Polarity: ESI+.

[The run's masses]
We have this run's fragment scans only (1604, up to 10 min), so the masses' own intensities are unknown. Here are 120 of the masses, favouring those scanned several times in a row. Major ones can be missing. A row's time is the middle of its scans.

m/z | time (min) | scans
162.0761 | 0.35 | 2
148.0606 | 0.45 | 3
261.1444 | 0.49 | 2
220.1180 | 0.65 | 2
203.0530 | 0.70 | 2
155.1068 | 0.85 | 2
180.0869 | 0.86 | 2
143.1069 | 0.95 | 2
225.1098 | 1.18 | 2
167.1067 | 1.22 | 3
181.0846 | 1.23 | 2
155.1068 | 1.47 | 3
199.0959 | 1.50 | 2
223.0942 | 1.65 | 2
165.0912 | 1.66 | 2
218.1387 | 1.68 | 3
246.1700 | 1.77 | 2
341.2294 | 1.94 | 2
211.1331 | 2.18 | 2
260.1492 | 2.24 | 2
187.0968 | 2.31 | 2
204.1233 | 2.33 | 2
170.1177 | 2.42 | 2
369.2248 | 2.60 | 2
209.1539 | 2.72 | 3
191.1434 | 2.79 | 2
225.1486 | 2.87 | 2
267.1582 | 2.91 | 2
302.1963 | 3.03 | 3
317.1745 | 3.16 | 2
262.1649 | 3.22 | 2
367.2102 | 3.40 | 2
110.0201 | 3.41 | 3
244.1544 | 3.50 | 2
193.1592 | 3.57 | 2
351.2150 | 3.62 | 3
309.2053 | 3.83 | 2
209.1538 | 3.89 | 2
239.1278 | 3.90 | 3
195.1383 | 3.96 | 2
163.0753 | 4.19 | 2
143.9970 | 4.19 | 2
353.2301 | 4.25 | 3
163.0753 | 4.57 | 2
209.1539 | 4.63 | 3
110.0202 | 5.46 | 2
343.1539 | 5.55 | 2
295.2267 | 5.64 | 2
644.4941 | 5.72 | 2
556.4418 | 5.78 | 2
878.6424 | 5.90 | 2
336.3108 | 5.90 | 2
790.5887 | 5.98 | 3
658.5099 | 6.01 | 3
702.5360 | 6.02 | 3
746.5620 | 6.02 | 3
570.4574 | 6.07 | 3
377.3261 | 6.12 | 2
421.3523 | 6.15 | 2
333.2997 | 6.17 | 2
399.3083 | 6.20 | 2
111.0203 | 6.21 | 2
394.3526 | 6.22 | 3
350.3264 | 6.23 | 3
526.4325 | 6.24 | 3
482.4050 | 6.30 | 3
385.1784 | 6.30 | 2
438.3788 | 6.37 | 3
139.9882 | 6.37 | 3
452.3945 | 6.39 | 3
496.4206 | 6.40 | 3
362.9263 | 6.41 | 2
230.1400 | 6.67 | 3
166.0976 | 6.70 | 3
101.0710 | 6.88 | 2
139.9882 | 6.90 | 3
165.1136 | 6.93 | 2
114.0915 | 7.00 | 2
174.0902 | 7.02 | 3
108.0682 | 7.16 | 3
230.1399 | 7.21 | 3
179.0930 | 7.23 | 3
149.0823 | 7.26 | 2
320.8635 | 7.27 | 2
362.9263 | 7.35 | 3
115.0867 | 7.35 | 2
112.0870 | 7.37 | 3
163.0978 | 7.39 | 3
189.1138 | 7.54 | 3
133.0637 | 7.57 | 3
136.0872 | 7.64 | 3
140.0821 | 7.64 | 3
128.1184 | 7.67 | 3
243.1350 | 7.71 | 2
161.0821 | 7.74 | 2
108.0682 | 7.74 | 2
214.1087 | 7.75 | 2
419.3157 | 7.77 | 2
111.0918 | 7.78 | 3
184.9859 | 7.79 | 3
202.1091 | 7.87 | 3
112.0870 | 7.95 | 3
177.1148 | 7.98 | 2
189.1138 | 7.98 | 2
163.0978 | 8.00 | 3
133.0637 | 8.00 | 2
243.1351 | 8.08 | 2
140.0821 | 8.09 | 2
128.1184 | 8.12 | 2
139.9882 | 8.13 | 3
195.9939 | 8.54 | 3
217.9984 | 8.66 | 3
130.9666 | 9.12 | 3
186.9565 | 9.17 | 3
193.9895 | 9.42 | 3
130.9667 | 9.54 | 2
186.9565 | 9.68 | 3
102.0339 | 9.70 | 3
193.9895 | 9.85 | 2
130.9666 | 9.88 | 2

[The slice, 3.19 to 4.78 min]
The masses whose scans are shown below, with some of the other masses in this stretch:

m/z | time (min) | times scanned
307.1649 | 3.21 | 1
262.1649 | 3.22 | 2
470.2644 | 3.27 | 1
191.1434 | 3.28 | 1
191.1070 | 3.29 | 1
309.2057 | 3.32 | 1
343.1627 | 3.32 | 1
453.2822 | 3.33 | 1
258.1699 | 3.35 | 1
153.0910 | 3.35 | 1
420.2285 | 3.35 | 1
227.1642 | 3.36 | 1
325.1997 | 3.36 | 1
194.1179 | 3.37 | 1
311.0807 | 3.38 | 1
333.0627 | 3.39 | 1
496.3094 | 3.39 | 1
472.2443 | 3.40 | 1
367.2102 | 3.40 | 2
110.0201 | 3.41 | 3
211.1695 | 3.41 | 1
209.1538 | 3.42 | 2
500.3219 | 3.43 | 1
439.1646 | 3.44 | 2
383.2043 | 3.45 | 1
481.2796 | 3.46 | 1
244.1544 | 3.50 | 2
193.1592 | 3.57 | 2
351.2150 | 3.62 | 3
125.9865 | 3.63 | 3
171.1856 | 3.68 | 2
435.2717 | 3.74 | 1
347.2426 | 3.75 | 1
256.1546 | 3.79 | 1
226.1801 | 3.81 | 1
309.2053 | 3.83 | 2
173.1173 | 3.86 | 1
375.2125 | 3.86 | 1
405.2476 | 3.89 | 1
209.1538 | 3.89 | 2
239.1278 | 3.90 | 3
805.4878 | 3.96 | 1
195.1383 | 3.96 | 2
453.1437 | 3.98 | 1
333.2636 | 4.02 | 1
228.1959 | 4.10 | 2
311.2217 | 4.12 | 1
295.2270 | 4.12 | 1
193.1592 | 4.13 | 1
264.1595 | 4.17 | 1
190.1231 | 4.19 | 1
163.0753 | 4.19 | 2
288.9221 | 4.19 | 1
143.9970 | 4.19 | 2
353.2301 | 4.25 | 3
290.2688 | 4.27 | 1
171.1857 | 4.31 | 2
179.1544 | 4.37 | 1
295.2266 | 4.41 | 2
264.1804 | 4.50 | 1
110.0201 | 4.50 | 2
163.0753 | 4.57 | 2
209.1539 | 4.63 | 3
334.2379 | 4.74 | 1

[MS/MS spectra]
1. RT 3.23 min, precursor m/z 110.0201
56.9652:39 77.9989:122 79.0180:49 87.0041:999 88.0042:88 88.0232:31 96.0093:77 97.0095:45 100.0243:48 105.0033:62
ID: Reads as inorganic or metal-containing ion. A better scan would help confirm this.

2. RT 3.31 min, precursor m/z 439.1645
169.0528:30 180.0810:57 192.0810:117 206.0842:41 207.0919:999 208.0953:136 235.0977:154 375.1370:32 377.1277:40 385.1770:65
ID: Tentatively CC(O)CCc1nc(Cl)c(CO)n1Cc1ccc(-c2ccccc2-c2nn[nH]n2)cc1 or a related isomer (C22H23ClN6O2, [M+H]+).
Annotated peaks: 385.1770: C22H21N6O+; 377.1277: C20H18ClN6+ (loss of C2H6O2); 235.0977: C14H11N4+; 207.0919: C14H11N2+; 192.0810: C14H10N+; 180.0810: C13H10N+
Ranked candidates for C22H23ClN6O2 [M+H]+: 0.41 CC(O)CCc1nc(Cl)c(CO)n1Cc1ccc(-c2ccccc2-c2nn[nH]n2)cc1; 0.06 CCCC(O)c1nc(Cl)c(CO)n1Cc1ccc(-c2ccccc2-c2nn[nH]n2)cc1; 0.53 none of these

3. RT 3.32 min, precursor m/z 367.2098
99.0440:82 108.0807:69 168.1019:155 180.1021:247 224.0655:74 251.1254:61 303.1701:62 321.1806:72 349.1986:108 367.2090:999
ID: Tentative composition C18H32NaO6+. A better scan would help confirm this.
Annotated peaks: 367.2090: C18H32NaO6+ precursor; 349.1986: C18H30NaO5+ (loss of H2O); 251.1254: C12H20NaO4+; 99.0440: C5H7O2+

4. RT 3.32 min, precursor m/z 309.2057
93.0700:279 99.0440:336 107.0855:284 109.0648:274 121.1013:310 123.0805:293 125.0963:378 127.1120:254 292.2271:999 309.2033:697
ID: Low-mass fragments fit 127.1120 C8H15O+, 125.0963 C8H13O+, 123.0805 C8H11O+, 121.1013 C9H13+, 109.0648 C7H9O+, 107.0855 C8H11+, 99.0440 C5H7O2+, 93.0700 C7H9+.

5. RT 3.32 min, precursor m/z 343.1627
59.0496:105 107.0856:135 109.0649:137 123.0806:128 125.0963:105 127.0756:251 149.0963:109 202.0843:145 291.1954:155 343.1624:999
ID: Tentative composition C17H24N2NaO4+. A better scan would help confirm this.
Annotated peaks: 343.1624: C17H24N2NaO4+ precursor; 202.0843: C10H13NNaO2+; 149.0963: C10H13O+; 127.0756: C7H11O2+; 125.0963: C8H13O+; 123.0806: C8H11O+; 109.0649: C7H9O+; 107.0856: C8H11+; 59.0496: C3H7O+

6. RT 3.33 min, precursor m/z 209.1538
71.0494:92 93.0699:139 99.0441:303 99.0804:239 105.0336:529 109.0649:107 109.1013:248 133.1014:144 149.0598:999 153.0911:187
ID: Ion C13H21O2+, likely [M+H]+ of C13H20O2; structure open.
Annotated peaks: 153.0911: C9H13O2+ (loss of C4H8); 133.1014: C10H13+ (loss of C3H8O2); 109.1013: C8H13+; 109.0649: C7H9O+; 105.0336: C7H5O+; 99.0804: C6H11O+; 99.0441: C5H7O2+; 93.0699: C7H9+; 71.0494: C4H7O+

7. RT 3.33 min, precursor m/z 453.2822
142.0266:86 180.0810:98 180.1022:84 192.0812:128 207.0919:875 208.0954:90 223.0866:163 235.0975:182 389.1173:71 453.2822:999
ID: No confident match or formula.

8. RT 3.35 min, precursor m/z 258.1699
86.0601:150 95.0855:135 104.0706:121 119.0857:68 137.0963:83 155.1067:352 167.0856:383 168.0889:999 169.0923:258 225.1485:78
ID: Composition C13H24NO4+; not identified further. A better scan would help confirm this. Some main peaks are unassigned, so the spectrum may be mixed.

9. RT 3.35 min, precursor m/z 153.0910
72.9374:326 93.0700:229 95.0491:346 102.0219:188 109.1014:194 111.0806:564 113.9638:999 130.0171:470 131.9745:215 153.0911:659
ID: Ion C9H13O2+, likely [M+H]+ of C9H12O2; structure open.

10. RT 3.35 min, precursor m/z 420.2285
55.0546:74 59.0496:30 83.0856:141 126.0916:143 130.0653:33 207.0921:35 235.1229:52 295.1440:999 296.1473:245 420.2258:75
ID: Tentative composition C25H30N3O3+.
Annotated peaks: 420.2258: C25H30N3O3+ precursor; 295.1440: C18H19N2O2+; 235.1229: C16H15N2+; 126.0916: C7H12NO+; 83.0856: C6H11+; 55.0546: C4H7+

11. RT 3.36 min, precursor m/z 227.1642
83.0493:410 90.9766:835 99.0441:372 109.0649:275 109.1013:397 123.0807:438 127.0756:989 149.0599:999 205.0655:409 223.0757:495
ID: Ion C13H23O3+, likely [M+H]+ of C13H22O3; structure open.
Annotated peaks: 127.0756: C7H11O2+; 123.0807: C8H11O+; 109.1013: C8H13+; 109.0649: C7H9O+; 99.0441: C5H7O2+; 83.0493: C5H7O+

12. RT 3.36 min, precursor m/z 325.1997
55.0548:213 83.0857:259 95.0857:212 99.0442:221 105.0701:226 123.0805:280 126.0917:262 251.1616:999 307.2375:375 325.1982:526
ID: Low-mass fragments fit 126.0917 C7H12NO+, 123.0805 C8H11O+, 105.0701 C8H9+, 99.0442 C5H7O2+, 95.0857 C7H11+, 83.0857 C6H11+, 55.0548 C4H7+.

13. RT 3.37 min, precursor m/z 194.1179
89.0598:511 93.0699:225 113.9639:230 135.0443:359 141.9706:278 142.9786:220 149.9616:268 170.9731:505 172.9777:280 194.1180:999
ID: Tentative composition C11H16NO2+. A better scan would help confirm this.

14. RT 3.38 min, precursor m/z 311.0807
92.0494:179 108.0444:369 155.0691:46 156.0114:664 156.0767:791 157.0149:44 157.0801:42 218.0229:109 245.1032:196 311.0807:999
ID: Neutral formula C12H14N4O4S ([M+H]+); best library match Sulfadimethoxine, SMILES COc1cc(NS(=O)(=O)c2ccc(N)cc2)nc(OC)n1. The isomer Sulfadoxine (COc1ncnc(NS(=O)(=O)c2ccc(N)cc2)c1OC) fits about as well. (Benzenoids / Benzene and substituted derivatives).
Annotated peaks: 311.0807: C12H15N4O4S+ precursor; 245.1032: C12H13N4O2+ (loss of H2O2S); 218.0229: C6H8N3O4S+ (loss of C6H7N); 156.0767: C6H10N3O2+; 156.0114: C6H6NO2S+; 108.0444: C6H6NO+; 92.0494: C6H6N+

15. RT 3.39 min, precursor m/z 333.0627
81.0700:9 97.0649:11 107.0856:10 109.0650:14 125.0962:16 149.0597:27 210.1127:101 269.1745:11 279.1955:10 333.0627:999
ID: Comes out with scan 14, and the two masses fit one molecule, C12H14N4O4S, as [M+H]+ there and [M+Na]+ here. That would make the ion C12H14N4NaO4S+.

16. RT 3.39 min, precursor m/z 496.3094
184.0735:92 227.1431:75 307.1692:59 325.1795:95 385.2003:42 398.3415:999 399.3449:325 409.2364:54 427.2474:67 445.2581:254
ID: Ion C27H46NO5S+, likely [M+H]+ of C27H45NO5S; structure open.
Annotated peaks: 398.3415: C27H44NO+ (loss of H2O4S); 227.1431: C16H19O+
Ranked candidates for C27H45NO5S [M+H]+: 0.25 CC(C)CCCC(C)C1CCC2C3CC(=NO)C4=CC(OS(=O)(=O)O)CCC4(C)C3CCC12C; 0.75 none of these

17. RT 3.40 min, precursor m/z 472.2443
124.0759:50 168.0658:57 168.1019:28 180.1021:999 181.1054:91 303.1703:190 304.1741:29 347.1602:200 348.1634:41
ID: Tentative composition C25H34N3O6+. A better scan would help confirm this.
Annotated peaks: 347.1602: C18H23N2O5+; 303.1703: C17H23N2O3+; 180.1021: C10H14NO2+; 168.0658: C8H10NO3+; 124.0759: C7H10NO+

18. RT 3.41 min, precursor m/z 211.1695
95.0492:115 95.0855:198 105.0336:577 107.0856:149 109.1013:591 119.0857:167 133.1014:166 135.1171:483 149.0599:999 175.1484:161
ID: Ion C13H23O2+, likely [M+H]+ of C13H22O2; structure open.
Annotated peaks: 175.1484: C13H19+ (loss of 2 H2O); 135.1171: C10H15+ (loss of C3H8O2); 133.1014: C10H13+; 109.1013: C8H13+; 107.0856: C8H11+; 95.0855: C7H11+; 95.0492: C6H7O+

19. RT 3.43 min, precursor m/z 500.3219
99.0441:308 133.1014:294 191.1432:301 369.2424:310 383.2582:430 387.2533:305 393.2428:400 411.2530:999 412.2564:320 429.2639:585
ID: Ion C26H46NO8+, likely [M+NH4]+ of C26H42O8; structure open.
Annotated peaks: 429.2639: C26H37O5+; 411.2530: C26H35O4+; 387.2533: C24H35O4+; 383.2582: C25H35O3+; 369.2424: C24H33O3+; 191.1432: C13H19O+; 133.1014: C10H13+; 99.0441: C5H7O2+

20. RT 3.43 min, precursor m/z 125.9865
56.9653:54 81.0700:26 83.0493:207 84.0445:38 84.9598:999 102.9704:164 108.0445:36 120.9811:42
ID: Probably not a sample metabolite as such: calcium adduct ion, CaC3H4NO2+.

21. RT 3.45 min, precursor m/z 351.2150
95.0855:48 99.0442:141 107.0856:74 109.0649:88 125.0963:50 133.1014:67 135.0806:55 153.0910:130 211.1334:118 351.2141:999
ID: Ion C18H32NaO5+, likely [M+Na]+ of C18H32O5; structure open.
Annotated peaks: 351.2141: C18H32NaO5+ precursor; 211.1334: C12H19O3+; 153.0910: C9H13O2+; 135.0806: C9H11O+; 133.1014: C10H13+; 125.0963: C8H13O+; 109.0649: C7H9O+; 107.0856: C8H11+; 99.0442: C5H7O2+; 95.0855: C7H11+

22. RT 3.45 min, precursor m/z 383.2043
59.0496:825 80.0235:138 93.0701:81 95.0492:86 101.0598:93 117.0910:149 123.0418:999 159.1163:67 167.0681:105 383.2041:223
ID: Ion C18H32NaO7+, likely [M+Na]+ of C18H32O7; structure open. Another ion of the same compound would help confirm this.
Annotated peaks: 383.2041: C18H32NaO7+ precursor; 167.0681: C7H12NaO3+; 159.1163: C12H15+; 123.0418: C5H8NaO2+; 117.0910: C6H13O2+; 101.0598: C5H9O2+; 95.0492: C6H7O+; 93.0701: C7H9+; 59.0496: C3H7O+

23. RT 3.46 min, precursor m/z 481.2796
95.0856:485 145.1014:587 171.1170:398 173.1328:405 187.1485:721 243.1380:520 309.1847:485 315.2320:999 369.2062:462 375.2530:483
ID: Ion C26H41O8+, likely [M+H]+ of C26H40O8; structure open.
Annotated peaks: 375.2530: C23H35O4+; 369.2062: C23H29O4+; 315.2320: C21H31O2+; 243.1380: C16H19O2+; 187.1485: C14H19+; 173.1328: C13H17+; 171.1170: C13H15+; 145.1014: C11H13+; 95.0856: C7H11+

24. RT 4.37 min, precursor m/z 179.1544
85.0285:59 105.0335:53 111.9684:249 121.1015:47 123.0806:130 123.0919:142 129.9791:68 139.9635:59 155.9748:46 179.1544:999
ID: Tentative composition C11H19N2+.

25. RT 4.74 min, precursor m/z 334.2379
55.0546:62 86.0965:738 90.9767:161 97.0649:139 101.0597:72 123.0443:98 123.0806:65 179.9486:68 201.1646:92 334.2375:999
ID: Tentative composition C20H32NO3+.
Annotated peaks: 334.2375: C20H32NO3+ precursor; 201.1646: C15H21+; 123.0806: C8H11O+; 123.0443: C7H7O2+; 101.0597: C5H9O2+; 97.0649: C6H9O+; 86.0965: C5H12N+; 55.0546: C4H7+

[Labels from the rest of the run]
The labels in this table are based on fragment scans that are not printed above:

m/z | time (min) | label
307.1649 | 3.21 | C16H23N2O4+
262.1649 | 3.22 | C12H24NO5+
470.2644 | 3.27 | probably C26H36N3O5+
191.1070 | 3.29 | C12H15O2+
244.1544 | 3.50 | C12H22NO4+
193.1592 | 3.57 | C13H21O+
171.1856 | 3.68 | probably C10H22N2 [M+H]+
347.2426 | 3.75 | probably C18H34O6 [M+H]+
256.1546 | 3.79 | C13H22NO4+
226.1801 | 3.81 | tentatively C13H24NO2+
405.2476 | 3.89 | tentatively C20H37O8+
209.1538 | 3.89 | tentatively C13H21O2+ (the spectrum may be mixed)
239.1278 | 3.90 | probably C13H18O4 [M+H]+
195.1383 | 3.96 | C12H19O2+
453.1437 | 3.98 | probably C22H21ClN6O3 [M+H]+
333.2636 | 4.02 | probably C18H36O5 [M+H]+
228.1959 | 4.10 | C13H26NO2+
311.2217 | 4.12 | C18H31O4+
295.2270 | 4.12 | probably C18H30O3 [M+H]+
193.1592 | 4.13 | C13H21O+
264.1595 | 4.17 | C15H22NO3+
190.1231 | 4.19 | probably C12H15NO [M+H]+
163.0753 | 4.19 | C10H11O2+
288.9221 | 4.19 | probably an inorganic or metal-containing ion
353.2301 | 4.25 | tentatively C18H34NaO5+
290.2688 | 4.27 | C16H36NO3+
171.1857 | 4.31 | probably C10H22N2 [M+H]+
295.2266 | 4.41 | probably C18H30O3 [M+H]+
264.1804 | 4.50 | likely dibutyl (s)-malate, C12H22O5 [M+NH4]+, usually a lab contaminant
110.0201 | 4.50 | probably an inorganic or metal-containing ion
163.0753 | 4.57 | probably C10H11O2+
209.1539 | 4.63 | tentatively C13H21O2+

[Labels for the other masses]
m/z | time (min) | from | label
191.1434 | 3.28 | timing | probably [M+H-2H2O]+ of the molecule that gives 227.1642 (C13H22O3)
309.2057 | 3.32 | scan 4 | unlabelled
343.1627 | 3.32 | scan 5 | tentatively C17H24N2NaO4+
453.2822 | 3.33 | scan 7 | unlabelled
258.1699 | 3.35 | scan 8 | probably C13H24NO4+ (the spectrum may be mixed)
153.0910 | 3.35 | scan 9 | probably C9H12O2 [M+H]+
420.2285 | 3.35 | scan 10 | tentatively C25H30N3O3+
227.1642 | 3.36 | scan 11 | probably C13H22O3 [M+H]+
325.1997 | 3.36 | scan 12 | unlabelled
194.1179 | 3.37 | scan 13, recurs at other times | tentatively C11H16NO2+ (perhaps background, or a peak's tail)
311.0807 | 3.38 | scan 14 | putatively Sulfadimethoxine or an isomer, C12H14N4O4S [M+H]+, often an added standard
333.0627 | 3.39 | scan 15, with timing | probably [M+Na]+ of the molecule that gives 311.0807 (putatively Sulfadimethoxine or an isomer), often an added standard
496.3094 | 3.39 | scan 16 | probably C27H45NO5S [M+H]+
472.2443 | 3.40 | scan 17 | tentatively C25H34N3O6+
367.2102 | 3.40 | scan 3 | tentatively C18H32NaO6+
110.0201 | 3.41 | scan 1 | probably an inorganic or metal-containing ion
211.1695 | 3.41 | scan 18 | probably C13H22O2 [M+H]+
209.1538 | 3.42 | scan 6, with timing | probably [M+H-H2O]+ of the molecule that gives 227.1642 (C13H22O3)
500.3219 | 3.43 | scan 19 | probably C26H42O8 [M+NH4]+
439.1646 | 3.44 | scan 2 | tentatively CC(O)CCc1nc(Cl)c(CO)n1Cc1ccc(-c2ccccc2-c2nn[nH]n2)cc1 or an isomer, C22H23ClN6O2 [M+H]+
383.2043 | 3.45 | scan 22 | probably C18H32O7 [M+Na]+
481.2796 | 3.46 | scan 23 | probably C26H40O8 [M+H]+
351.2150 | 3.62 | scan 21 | probably C18H32O5 [M+Na]+
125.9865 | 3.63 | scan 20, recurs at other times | probably a calcium adduct ion (perhaps background, or a peak's tail)
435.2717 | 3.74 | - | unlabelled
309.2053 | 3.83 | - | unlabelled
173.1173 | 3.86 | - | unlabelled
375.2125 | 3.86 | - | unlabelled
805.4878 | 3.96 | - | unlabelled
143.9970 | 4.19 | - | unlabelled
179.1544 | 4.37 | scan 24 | tentatively C11H19N2+
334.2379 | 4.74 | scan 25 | tentatively C20H32NO3+

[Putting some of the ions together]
- At 3.36 min, 3 masses probably come from one molecule, C13H22O3: 227.1642 [M+H]+, 209.1538 [M+H-H2O]+ and 191.1434 [M+H-2H2O]+.
- At 3.38 min, 2 masses probably come from one molecule, putatively Sulfadimethoxine or an isomer (C12H14N4O4S), often an added standard: 311.0807 [M+H]+ and 333.0627 [M+Na]+.